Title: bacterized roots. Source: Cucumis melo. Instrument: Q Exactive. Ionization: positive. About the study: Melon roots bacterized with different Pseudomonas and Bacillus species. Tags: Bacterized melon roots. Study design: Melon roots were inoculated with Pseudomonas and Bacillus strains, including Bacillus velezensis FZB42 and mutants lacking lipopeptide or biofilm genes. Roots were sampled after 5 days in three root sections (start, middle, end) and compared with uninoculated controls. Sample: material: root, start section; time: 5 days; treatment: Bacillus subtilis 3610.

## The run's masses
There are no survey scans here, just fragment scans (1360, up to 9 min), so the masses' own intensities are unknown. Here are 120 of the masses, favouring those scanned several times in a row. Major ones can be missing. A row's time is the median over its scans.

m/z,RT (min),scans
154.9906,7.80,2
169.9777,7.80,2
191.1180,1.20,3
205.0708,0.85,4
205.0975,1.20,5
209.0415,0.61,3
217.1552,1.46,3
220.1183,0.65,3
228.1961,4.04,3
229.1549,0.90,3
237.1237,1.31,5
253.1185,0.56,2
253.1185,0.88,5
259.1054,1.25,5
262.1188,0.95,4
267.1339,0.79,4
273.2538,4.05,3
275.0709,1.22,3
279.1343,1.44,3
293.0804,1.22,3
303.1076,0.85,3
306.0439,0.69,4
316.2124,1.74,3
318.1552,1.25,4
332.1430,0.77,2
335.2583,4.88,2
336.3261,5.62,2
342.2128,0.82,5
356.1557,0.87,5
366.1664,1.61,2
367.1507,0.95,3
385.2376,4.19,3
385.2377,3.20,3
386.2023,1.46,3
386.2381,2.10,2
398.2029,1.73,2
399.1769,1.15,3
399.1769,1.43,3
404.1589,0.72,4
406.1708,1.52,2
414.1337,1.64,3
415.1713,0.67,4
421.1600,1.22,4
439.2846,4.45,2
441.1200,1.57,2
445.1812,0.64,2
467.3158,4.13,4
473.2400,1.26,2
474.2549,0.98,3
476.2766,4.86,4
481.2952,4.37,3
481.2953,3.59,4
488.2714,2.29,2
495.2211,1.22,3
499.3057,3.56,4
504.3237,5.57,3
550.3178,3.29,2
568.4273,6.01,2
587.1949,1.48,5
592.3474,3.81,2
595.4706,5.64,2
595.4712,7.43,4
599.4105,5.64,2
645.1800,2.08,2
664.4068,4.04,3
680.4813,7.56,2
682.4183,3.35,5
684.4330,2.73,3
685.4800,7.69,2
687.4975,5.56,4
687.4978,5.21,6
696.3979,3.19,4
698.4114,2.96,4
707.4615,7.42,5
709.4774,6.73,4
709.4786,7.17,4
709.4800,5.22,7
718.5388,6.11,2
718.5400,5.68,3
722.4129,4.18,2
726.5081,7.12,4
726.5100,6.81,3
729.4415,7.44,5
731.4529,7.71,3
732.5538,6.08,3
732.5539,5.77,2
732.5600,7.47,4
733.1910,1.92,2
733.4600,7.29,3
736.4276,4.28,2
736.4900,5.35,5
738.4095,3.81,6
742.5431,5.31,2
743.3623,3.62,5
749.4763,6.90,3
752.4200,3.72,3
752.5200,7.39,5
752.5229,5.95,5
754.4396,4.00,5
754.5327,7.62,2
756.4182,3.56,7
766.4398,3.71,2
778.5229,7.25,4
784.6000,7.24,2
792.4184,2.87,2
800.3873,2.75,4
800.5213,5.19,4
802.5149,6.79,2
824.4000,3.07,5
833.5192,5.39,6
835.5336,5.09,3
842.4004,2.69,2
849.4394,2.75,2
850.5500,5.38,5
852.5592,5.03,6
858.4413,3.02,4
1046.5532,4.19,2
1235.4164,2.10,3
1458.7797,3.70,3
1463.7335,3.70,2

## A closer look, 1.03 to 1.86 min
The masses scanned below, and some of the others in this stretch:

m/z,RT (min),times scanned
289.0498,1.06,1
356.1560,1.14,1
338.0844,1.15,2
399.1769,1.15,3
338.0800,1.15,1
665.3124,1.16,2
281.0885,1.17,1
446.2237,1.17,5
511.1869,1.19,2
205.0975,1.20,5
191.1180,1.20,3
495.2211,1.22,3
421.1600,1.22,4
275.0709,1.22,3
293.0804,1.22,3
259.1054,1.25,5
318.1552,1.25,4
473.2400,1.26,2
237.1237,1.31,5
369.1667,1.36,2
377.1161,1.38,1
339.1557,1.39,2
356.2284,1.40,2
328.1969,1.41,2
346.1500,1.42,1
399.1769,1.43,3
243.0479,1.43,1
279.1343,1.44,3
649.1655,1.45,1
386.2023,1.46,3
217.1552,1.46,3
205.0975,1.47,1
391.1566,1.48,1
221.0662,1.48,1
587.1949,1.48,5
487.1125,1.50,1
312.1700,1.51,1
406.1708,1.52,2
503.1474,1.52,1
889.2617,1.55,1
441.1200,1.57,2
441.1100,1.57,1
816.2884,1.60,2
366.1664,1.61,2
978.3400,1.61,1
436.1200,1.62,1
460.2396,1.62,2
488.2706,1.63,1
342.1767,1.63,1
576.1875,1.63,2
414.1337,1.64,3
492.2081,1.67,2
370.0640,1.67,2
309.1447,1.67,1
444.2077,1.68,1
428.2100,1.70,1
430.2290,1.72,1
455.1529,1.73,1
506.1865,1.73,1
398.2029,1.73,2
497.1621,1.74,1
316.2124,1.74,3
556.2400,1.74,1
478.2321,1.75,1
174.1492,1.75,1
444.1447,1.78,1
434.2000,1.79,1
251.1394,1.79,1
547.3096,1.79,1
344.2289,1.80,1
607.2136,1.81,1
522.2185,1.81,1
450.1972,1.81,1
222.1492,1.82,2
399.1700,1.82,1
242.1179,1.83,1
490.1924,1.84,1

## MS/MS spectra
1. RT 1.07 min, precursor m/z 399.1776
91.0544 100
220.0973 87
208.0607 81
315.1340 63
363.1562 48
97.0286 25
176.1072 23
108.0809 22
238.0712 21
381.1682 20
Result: Reads as metal adduct ion.

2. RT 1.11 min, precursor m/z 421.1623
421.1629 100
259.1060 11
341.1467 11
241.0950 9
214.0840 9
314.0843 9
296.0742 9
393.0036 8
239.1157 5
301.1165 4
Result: Formula candidates: C20H25N2O8+ 0.17.

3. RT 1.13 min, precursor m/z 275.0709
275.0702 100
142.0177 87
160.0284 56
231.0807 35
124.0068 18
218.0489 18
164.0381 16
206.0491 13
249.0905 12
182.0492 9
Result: Reads as calcium adduct ion (CaC12H15N2O3+).

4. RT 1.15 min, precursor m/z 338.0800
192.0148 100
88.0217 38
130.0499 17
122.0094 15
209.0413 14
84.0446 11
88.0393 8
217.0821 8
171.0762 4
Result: Small ions: 130.0499 C5H8NO3+, 88.0393 C3H6NO2+, 84.0446 C4H6NO+.

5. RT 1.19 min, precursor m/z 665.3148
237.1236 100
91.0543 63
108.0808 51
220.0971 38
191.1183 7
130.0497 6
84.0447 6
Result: Formula candidates: C29H49N2O15+ 0.22. Small ions: 130.0497 C5H8NO3+, 108.0808 C7H10N+, 91.0543 C7H7+, 84.0447 C4H6NO+. Possible markers: 91.0543 (benzyl or tropylium).

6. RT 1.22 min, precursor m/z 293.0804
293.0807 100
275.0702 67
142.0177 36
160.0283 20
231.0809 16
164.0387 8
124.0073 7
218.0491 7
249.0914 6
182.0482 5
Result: Reads as calcium adduct ion (CaC12H17N2O4+).

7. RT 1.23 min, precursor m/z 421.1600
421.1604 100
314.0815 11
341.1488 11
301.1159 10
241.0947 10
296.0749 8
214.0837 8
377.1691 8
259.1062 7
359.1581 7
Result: Losses from the precursor: CO2 to 377.1691, C6H10O5 to 259.1062.

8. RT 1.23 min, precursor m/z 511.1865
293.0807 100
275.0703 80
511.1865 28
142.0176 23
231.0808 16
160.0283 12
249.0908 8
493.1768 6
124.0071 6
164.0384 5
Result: Formula candidates: C28H32O7P+ 0.48; C27H33ClNaO6+ 0.22.

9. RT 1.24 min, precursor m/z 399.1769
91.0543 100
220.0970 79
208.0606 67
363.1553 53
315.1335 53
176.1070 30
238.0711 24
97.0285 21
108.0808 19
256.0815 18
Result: Reads as metal adduct ion.

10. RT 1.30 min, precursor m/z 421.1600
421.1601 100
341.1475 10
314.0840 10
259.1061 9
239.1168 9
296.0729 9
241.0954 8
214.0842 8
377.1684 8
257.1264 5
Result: Losses from the precursor: C6H10O5 to 259.1061, C6H12O6 to 241.0954.

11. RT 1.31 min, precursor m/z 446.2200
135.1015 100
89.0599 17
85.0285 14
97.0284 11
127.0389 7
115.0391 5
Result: Formula candidates: C21H36NO7S+ 0.32. Small ions: 135.1015 C6H15O3+, 127.0389 C6H7O3+, 97.0284 C5H5O2+, 89.0599 C4H9O2+, 85.0285 C4H5O2+. Possible markers: 89.0599 (polyethylene glycol unit).

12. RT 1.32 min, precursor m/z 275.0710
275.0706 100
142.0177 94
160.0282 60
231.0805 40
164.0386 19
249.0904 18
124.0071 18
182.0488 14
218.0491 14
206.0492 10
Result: Reads as calcium adduct ion (CaC12H15N2O3+).

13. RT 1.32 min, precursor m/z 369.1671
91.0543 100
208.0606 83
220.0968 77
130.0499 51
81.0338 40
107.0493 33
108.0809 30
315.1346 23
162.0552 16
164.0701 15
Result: Likely formula C17H24N2O7 ([M+H]+, ion C17H25N2O7+).
Peak assignments:
315.1346 = C17H19N2O4+ loss of 3 H2O
220.0968 = C12H14NO3+
208.0606 = C10H10NO4+
164.0701 = C9H10NO2+
162.0552 = C9H8NO2+
130.0499 = C5H8NO3+
108.0809 = C7H10N+
107.0493 = C7H7O+
91.0543 = C7H7+
81.0338 = C5H5O+

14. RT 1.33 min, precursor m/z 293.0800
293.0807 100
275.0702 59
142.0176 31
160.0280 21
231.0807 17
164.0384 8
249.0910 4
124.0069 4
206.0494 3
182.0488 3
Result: Reads as calcium adduct ion (CaC12H17N2O4+).

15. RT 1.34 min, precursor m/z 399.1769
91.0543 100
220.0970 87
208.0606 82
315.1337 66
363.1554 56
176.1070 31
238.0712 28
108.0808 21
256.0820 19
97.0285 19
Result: Reads as metal adduct ion.

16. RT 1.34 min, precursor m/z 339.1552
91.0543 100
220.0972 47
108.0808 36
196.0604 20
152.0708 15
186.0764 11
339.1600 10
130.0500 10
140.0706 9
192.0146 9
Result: Formula candidates: C16H23N2O6+ 0.86. If right, neutral C16H22N2O6, [M+H]+. Under C16H23N2O6+: fragment formulas: 220.0972 C12H14NO3+, 196.0604 C9H10NO4+, 186.0764 C8H12NO4+, 152.0708 C8H10NO2+, 140.0706 C7H10NO2+, 130.0500 C5H8NO3+, 108.0808 C7H10N+, 91.0543 C7H7+.

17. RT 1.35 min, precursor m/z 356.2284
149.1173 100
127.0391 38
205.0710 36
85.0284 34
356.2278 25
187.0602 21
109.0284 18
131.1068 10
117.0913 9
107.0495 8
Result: Small ions: 149.1173 C7H17O3+, 131.1068 C7H15O2+, 127.0391 C6H7O3+, 117.0913 C6H13O2+, 109.0284 C6H5O2+, 107.0495 C7H7O+, 85.0284 C4H5O2+.

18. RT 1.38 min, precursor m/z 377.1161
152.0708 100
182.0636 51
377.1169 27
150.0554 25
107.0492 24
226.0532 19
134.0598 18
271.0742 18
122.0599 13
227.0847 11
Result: Best ion formula, uncertain: C18H21N2O5S+.
Peak assignments:
377.1169 = precursor
271.0742 = C11H15N2O4S+
227.0847 = C10H15N2O2S+
226.0532 = C10H12NO3S+
182.0636 = C9H12NOS+
152.0708 = C8H10NO2+
150.0554 = C8H8NO2+
134.0598 = C8H8NO+
122.0599 = C7H8NO+
107.0492 = C7H7O+

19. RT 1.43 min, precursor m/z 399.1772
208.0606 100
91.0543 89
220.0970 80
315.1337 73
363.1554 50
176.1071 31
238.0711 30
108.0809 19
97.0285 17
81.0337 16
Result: Reads as metal adduct ion.

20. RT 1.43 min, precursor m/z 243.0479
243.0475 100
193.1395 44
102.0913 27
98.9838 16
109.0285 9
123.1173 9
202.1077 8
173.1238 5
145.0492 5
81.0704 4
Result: Best ion formula, uncertain: C8H12NaO7+. Another ion of the same compound would help confirm this.

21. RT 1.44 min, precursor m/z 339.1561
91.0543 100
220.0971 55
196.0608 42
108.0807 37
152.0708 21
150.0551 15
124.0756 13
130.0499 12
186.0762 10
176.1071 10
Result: Formula candidates: C16H23N2O6+ 0.22. Small ions: 152.0708 C8H10NO2+, 130.0499 C5H8NO3+, 124.0756 C7H10NO+, 108.0807 C7H10N+, 91.0543 C7H7+. Possible markers: 91.0543 (benzyl or tropylium).

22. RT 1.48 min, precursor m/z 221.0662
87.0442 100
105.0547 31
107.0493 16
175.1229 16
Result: Best ion formula, uncertain: C8H13O7+.
Candidates for C8H12O7 [M+H]+, with the chance of each:
2-(3-carboxypropoxy)butanedioic acid, O=C(O)CCCOC(CC(=O)O)C(=O)O, p=0.07
O=C(O)C1OCOC2C(CO)OCOC12, p=0.04
not listed, p=0.89
Peak assignments:
107.0493 = C7H7O+
105.0547 = C4H9O3+
87.0442 = C4H7O2+

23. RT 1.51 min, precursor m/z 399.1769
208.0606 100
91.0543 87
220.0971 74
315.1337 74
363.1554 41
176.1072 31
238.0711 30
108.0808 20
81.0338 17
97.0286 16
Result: Reads as metal adduct ion.

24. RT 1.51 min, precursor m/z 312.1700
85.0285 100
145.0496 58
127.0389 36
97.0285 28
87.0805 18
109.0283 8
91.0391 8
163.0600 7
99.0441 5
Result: Formula candidates: C14H28NNaO3P+ 0.10. Small ions: 109.0283 C6H5O2+, 99.0441 C5H7O2+, 97.0285 C5H5O2+, 91.0391 C3H7O3+, 87.0805 C5H11O+, 85.0285 C4H5O2+.

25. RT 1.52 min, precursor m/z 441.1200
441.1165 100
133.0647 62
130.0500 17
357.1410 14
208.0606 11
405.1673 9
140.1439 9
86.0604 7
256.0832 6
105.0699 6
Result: Small ions: 140.1439 C9H18N+, 130.0500 C5H8NO3+, 105.0699 C8H9+, 86.0604 C4H8NO+.

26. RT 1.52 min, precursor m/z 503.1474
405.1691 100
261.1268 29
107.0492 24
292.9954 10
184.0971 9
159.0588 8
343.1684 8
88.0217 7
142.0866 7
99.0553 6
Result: Likely formula C17H31N2O11PS ([M+H]+, ion C17H32N2O11PS+). Class: Carboxylic acids and derivatives. A better scan would help confirm this.
Candidates for C17H31N2O11PS [M+H]+, with the chance of each:
CC(O)(CC(=O)O)CC(=O)SCCNC(=O)CCNC(=O)C(O)C(C)(C)COP(=O)(O)O (in silico), p=0.10
not listed, p=0.90
Peak assignments:
405.1691 = C17H29N2O7S+ loss of H3PO4
343.1684 = C16H27N2O4S+
261.1268 = C11H21N2O3S+
184.0971 = C9H14NO3+
159.0588 = C6H11N2OS+
142.0866 = C7H12NO2+
107.0492 = C7H7O+
99.0553 = C4H7N2O+
88.0217 = C3H6NS+

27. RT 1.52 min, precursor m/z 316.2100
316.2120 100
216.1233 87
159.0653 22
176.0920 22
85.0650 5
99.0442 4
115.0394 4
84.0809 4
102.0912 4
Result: [M+H]+ of C16H29NO5; best candidate, uncertain: COC(=O)CCC(=O)OCCN1C(C)(C)CC(O)CC1(C)C.
Candidates for C16H29NO5 [M+H]+, with the chance of each:
COC(=O)CCC(=O)OCCN1C(C)(C)CC(O)CC1(C)C, p=0.66
C=C(CC(=O)OC)OOCCN1C(C)(C)CC(O)CC1(C)C, p=0.06
COC(=O)CCC(=O)OCCN1C(C)(C)CCC(O)C1(C)C, p=0.03
not listed, p=0.25
Peak assignments:
316.2120 = precursor
216.1233 = C10H18NO4+
176.0920 = C7H14NO4+
159.0653 = C7H11O4+
115.0394 = C5H7O3+
102.0912 = C5H12NO+
99.0442 = C5H7O2+
85.0650 = C5H9O+
84.0809 = C5H10N+

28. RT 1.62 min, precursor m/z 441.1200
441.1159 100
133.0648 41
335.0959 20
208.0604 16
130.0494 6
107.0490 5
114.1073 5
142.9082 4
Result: Formula candidates: C24H17N4O5+ 0.27. Small ions: 130.0494 C5H8NO3+.

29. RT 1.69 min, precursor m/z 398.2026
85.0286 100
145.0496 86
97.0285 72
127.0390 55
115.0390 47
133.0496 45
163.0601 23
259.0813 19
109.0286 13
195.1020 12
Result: [M+NH4]+ of C16H28O10; a weak lead is C=C(C)CCOC1OC(COC2OCC(O)C(O)C2O)C(O)C(O)C1O or something close to it. Class: Fatty Acyls.
Candidates for C16H28O10 [M+NH4]+, with the chance of each:
C=C(C)CCOC1OC(COC2OCC(O)C(O)C2O)C(O)C(O)C1O, p=0.08
C=C(C)CCOC1OC(COC2OC(CO)C(O)C2O)C(O)C(O)C1O, p=0.05
CCC=CCOC1OC(COC2OCC(O)C(O)C2O)C(O)C(O)C1O, p=0.05
not listed, p=0.82
Peak assignments:
195.1020 = C11H15O3+
163.0601 = C6H11O5+
145.0496 = C6H9O4+
133.0496 = C5H9O4+
127.0390 = C6H7O3+
115.0390 = C5H7O3+
109.0286 = C6H5O2+
97.0285 = C5H5O2+
85.0286 = C4H5O2+

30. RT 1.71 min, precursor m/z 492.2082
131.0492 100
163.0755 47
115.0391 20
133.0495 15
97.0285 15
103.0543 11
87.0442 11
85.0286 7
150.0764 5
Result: Likely formula C21H30O12 ([M+NH4]+, ion C21H34NO12+).
Candidates for C21H30O12 [M+NH4]+, with the chance of each:
COc1cc(C=CCO)ccc1OC1OC(CO)C(O)C(OC2OCC(O)(CO)C2O)C1O, p=0.06
COc1cc(C=CCOC2OC(COC3OCC(O)(CO)C3O)C(O)C(O)C2O)ccc1O, p=0.04
COc1cc(C=CCO)ccc1OC1OC(COC2OCC(O)(CO)C2O)C(O)C(O)C1O, p=0.04
not listed, p=0.86
Peak assignments:
163.0755 = C10H11O2+
150.0764 = C5H12NO4+
133.0495 = C5H9O4+
131.0492 = C9H7O+
115.0391 = C5H7O3+
103.0543 = C8H7+
97.0285 = C5H5O2+
87.0442 = C4H7O2+
85.0286 = C4H5O2+

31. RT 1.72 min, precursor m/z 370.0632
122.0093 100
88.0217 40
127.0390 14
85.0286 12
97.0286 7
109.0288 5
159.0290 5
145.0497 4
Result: Likely formula C12H19NO8S2 ([M+H]+, ion C12H20NO8S2+). Class: Organooxygen compounds.
Candidates for C12H19NO8S2 [M+H]+, with the chance of each:
CN(C)C(=S)SC1OC(COC(=O)CC(=O)O)C(O)C(O)C1O (in silico), p=0.17
not listed, p=0.83
Peak assignments:
145.0497 = C6H9O4+
127.0390 = C6H7O3+
109.0288 = C6H5O2+
97.0286 = C5H5O2+
88.0217 = C3H6NS+
85.0286 = C4H5O2+

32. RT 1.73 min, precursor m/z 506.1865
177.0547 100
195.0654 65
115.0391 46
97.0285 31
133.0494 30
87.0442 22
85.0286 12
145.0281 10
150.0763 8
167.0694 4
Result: Likely COc1cc(C=CC(=O)O)ccc1OC1OC(CO)C(O)C(O)C1OC1OCC(O)(CO)C1O or a close isomer (C21H28O13, [M+NH4]+).
Candidates for C21H28O13 [M+NH4]+, with the chance of each:
COc1cc(C=CC(=O)O)ccc1OC1OC(CO)C(O)C(O)C1OC1OCC(O)(CO)C1O, p=0.24
not listed, p=0.76
Peak assignments:
195.0654 = C10H11O4+
177.0547 = C10H9O3+
167.0694 = C9H11O3+
150.0763 = C5H12NO4+
145.0281 = C9H5O2+
133.0494 = C5H9O4+
115.0391 = C5H7O3+
97.0285 = C5H5O2+
87.0442 = C4H7O2+
85.0286 = C4H5O2+

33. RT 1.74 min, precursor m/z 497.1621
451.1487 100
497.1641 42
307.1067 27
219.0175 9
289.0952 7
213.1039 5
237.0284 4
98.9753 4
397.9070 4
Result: Appears at about the same time as scan 30, and the two masses fit one molecule, C21H30O12, as [M+NH4]+ there and [M+Na]+ here. The ion is then C21H30NaO12+.

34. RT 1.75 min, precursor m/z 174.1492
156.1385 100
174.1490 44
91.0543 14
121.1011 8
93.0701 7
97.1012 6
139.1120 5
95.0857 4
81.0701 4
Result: [M+H]+ of C9H19NO2; best candidate, uncertain: 9-aminononanoic acid, NCCCCCCCCC(=O)O.
Candidates for C9H19NO2 [M+H]+, with the chance of each:
9-aminononanoic acid, NCCCCCCCCC(=O)O, p=0.65
not listed, p=0.35
Peak assignments:
174.1490 = precursor
156.1385 = C9H18NO+ loss of H2O
139.1120 = C9H15O+ loss of H2O + NH3
121.1011 = C9H13+ loss of 2 H2O + NH3
97.1012 = C7H13+ loss of C2H7NO2
95.0857 = C7H11+
93.0701 = C7H9+
91.0543 = C7H7+
81.0701 = C6H9+

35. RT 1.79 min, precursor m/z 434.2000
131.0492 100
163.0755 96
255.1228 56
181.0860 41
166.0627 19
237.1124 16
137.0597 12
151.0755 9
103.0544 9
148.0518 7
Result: [M+NH4]+ of C19H28O10; a weak lead is COc1cc(C=CCO)ccc1OC(CO)COC1OC(CO)C(O)C(O)C1O or something close to it.
Candidates for C19H28O10 [M+NH4]+, with the chance of each:
COc1cc(C=CCO)ccc1OC(CO)COC1OC(CO)C(O)C(O)C1O, p=0.28
COc1cc(C=CCOC(CO)COC2OC(CO)C(O)C(O)C2O)ccc1O, p=0.13
not listed, p=0.59
Peak assignments:
255.1228 = C13H19O5+
237.1124 = C13H17O4+
181.0860 = C10H13O3+
166.0627 = C9H10O3+•
163.0755 = C10H11O2+
151.0755 = C9H11O2+
137.0597 = C8H9O2+
131.0492 = C9H7O+
103.0544 = C8H7+

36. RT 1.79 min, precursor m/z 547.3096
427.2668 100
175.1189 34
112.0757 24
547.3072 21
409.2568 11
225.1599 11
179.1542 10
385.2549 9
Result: Small ions: 112.0757 C6H10NO+.

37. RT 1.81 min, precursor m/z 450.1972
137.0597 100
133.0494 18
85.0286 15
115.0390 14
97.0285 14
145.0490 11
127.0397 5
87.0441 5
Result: [M+NH4]+ of C19H28O11; a weak lead is Benzyl gentiobioside, OCC1OC(OCC2OC(OCc3ccccc3)C(O)C(O)C2O)C(O)C(O)C1O or something close to it.
Peak assignments:
145.0490 = C6H9O4+
137.0597 = C8H9O2+
133.0494 = C5H9O4+
127.0397 = C6H7O3+
115.0390 = C5H7O3+
97.0285 = C5H5O2+
87.0441 = C4H7O2+
85.0286 = C4H5O2+

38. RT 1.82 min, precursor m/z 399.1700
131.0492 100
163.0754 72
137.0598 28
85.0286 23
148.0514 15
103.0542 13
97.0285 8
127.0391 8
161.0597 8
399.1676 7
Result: Formula candidates: C25H23N2O3+ 0.24; C17H27N4O5S+ 0.12. Small ions: 127.0391 C6H7O3+, 103.0542 C8H7+, 97.0285 C5H5O2+, 85.0286 C4H5O2+.

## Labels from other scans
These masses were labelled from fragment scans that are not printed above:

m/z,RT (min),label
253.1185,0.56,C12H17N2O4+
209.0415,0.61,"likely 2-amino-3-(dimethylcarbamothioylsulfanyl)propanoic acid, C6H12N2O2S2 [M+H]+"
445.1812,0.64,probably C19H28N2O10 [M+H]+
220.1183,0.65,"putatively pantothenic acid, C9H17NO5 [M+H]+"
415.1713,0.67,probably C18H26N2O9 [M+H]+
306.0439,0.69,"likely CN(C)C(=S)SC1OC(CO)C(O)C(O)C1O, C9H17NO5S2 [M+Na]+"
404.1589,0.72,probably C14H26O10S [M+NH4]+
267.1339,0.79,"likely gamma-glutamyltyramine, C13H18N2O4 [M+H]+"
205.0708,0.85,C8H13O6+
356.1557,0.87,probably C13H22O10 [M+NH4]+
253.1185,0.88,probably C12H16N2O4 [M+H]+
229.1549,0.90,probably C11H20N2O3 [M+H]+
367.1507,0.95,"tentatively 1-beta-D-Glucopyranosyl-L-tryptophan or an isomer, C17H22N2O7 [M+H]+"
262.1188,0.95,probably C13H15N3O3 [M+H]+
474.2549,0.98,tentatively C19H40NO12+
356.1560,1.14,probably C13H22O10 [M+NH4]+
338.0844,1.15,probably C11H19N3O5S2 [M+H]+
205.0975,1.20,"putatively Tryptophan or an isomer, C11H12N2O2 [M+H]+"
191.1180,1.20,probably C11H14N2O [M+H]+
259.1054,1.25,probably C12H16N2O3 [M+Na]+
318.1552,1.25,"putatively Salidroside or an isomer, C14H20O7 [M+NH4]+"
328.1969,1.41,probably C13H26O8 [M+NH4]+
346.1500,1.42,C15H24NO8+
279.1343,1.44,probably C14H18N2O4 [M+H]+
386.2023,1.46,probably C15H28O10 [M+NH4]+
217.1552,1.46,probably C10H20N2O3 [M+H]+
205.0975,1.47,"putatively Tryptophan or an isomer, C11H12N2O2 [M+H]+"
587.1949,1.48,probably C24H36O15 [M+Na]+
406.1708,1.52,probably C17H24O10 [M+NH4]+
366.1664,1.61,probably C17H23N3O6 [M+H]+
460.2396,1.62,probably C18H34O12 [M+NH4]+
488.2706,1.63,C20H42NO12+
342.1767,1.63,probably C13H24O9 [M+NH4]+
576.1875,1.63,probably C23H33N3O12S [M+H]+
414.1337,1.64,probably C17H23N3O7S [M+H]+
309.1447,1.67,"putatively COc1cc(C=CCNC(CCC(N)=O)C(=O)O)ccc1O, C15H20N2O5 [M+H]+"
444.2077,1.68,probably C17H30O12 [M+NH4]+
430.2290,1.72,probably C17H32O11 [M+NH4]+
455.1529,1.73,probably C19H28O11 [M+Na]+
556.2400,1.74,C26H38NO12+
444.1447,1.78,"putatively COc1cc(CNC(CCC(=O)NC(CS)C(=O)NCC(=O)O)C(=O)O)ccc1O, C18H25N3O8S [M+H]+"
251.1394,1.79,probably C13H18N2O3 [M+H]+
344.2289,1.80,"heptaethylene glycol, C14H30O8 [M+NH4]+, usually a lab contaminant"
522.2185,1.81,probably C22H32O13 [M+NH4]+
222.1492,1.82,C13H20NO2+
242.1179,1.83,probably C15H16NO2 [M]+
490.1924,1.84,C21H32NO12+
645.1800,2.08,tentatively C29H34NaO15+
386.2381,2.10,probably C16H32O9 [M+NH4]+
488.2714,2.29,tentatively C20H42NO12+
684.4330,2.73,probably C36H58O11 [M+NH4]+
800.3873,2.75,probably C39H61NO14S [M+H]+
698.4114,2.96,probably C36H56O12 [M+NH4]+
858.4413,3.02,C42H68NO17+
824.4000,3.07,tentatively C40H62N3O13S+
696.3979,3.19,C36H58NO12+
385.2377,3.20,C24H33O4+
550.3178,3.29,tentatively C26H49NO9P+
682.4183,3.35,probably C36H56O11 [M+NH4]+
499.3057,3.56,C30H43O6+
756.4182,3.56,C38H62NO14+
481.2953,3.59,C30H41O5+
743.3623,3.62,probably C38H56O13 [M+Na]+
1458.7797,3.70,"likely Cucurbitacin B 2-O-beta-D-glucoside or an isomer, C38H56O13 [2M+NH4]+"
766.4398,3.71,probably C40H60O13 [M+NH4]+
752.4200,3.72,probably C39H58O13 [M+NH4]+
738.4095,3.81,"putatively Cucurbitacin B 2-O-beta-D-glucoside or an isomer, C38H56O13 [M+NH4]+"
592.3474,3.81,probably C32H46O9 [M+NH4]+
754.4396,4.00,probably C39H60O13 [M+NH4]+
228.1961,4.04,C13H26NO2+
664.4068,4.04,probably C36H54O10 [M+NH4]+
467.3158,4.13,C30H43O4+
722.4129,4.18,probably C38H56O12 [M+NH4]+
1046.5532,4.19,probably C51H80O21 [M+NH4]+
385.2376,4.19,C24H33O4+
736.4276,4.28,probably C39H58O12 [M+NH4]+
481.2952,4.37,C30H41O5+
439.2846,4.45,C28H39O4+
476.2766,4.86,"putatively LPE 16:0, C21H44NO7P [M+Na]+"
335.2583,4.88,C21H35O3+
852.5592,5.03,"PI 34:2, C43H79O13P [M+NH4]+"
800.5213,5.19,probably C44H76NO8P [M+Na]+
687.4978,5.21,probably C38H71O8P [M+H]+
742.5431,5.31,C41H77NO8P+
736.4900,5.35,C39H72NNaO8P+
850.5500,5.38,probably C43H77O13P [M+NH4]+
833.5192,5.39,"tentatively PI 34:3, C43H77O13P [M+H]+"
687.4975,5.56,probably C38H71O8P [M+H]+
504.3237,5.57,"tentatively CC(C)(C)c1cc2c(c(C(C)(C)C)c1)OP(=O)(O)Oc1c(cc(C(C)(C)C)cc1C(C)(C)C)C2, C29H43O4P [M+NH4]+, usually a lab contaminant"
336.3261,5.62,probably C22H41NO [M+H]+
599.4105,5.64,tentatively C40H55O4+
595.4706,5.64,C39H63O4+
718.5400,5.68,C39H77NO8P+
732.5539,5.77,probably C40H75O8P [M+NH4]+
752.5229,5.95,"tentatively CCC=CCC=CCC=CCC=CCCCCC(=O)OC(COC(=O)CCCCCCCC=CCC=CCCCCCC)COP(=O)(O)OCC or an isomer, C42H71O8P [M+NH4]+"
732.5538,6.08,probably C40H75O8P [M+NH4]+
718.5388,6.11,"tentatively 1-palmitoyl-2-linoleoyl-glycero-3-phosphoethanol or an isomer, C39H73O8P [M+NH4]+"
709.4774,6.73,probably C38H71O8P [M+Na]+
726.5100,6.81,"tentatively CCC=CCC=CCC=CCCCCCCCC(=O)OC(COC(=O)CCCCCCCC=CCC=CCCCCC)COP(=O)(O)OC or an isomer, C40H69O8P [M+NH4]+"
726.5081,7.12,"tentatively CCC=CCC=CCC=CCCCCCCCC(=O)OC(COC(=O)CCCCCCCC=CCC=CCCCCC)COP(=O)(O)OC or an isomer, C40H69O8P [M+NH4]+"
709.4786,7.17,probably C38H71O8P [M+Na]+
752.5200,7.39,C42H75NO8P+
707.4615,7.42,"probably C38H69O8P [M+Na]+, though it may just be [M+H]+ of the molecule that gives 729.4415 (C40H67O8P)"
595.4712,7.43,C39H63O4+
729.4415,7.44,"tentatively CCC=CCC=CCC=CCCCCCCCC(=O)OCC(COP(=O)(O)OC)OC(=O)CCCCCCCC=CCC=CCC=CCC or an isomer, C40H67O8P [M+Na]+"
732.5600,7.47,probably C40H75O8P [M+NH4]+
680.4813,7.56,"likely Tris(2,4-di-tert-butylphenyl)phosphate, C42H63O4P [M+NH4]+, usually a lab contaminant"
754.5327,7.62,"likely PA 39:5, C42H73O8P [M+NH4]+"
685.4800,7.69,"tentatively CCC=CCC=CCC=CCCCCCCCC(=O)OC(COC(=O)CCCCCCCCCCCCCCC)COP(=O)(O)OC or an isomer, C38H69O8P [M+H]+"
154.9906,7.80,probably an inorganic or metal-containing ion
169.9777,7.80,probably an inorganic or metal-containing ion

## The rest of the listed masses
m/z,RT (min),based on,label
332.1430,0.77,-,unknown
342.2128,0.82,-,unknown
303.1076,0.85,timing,probably [M+H-2H2O]+ of the molecule that gives 356.1557 (C13H22O10)
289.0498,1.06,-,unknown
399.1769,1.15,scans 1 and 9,probably a metal adduct ion
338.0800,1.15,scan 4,unknown
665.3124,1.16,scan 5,unknown
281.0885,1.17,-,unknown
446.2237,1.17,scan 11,unknown
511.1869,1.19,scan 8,unknown
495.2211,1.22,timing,probably [2M+Na]+ of the molecule that gives 259.1054 (C12H16N2O3)
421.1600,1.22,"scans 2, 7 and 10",unknown
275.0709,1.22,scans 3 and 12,probably a calcium adduct ion
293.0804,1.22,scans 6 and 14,probably a calcium adduct ion
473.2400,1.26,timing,probably [2M+H]+ of the molecule that gives 259.1054 (C12H16N2O3)
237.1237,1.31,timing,probably [M+H]+ of the molecule that gives 259.1054 (C12H16N2O3)
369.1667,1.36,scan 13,probably C17H24N2O7 [M+H]+
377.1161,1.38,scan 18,tentatively C18H21N2O5S+
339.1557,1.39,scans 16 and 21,unknown
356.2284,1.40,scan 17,unknown
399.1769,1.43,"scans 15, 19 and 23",probably a metal adduct ion
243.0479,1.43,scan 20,tentatively C8H12NaO7+
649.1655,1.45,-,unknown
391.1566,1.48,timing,probably [M+Na]+ of the molecule that gives 386.2023 (C15H28O10)
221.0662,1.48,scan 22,tentatively C8H13O7+
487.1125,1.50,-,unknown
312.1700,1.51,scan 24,unknown
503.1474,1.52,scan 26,probably C17H31N2O11PS [M+H]+
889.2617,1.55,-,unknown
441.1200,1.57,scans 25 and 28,unknown
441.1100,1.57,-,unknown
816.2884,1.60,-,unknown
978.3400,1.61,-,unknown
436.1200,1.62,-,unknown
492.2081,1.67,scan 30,probably C21H30O12 [M+NH4]+
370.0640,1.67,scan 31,probably C12H19NO8S2 [M+H]+
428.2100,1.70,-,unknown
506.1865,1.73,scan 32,"likely COc1cc(C=CC(=O)O)ccc1OC1OC(CO)C(O)C(O)C1OC1OCC(O)(CO)C1O or an isomer, C21H28O13 [M+NH4]+"
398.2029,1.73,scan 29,"tentatively C=C(C)CCOC1OC(COC2OCC(O)C(O)C2O)C(O)C(O)C1O or an isomer, C16H28O10 [M+NH4]+"
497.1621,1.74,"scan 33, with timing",probably [M+Na]+ of the molecule that gives 492.2081 (C21H30O12)
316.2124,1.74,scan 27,"tentatively COC(=O)CCC(=O)OCCN1C(C)(C)CC(O)CC1(C)C, C16H29NO5 [M+H]+, usually a lab contaminant"
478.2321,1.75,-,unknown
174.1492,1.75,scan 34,"tentatively 9-aminononanoic acid, C9H19NO2 [M+H]+"
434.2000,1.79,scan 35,"tentatively COc1cc(C=CCO)ccc1OC(CO)COC1OC(CO)C(O)C(O)C1O or an isomer, C19H28O10 [M+NH4]+"
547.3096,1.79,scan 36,unknown
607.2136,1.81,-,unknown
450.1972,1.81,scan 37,"tentatively Benzyl gentiobioside or an isomer, C19H28O11 [M+NH4]+"
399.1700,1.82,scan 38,unknown
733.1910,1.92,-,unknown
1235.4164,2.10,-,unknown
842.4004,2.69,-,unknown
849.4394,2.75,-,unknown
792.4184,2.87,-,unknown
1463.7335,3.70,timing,probably [2M+Na]+ of the molecule that gives 1458.7797 (likely Cucurbitacin B 2-O-beta-D-glucoside or an isomer)
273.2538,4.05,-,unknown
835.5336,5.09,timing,probably [M+H]+ of the molecule that gives 852.5592 (PI 34:2)
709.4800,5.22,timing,probably [M+Na]+ of the molecule that gives 687.4978 (C38H71O8P)
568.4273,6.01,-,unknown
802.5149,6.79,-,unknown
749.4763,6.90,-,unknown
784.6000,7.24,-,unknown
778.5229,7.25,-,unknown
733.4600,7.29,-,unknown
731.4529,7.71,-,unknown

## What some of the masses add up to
- At 0.87 min, 2 masses probably come from one molecule, C13H22O10: 356.1557 [M+NH4]+ and 303.1076 [M+H-2H2O]+.
- At 1.25 min, 4 masses probably come from one molecule, C12H16N2O3: 259.1054 [M+Na]+, 237.1237 [M+H]+, 473.2400 [2M+H]+ and 495.2211 [2M+Na]+.
- At 1.46 min, 2 masses probably come from one molecule, C15H28O10: 386.2023 [M+NH4]+ and 391.1566 [M+Na]+.
- At 1.67 min, 2 masses probably come from one molecule, C21H30O12: 492.2081 [M+NH4]+ and 497.1621 [M+Na]+.
- At 3.70 min, 2 masses probably come from one molecule, likely Cucurbitacin B 2-O-beta-D-glucoside or an isomer (C38H56O13): 1458.7797 [2M+NH4]+ and 1463.7335 [2M+Na]+.
- At 5.03 min, 2 masses probably come from one molecule, PI 34:2 (C43H79O13P): 852.5592 [M+NH4]+ and 835.5336 [M+H]+.
- At 5.21 min, 2 masses probably come from one molecule, C38H71O8P: 687.4978 [M+H]+ and 709.4800 [M+Na]+.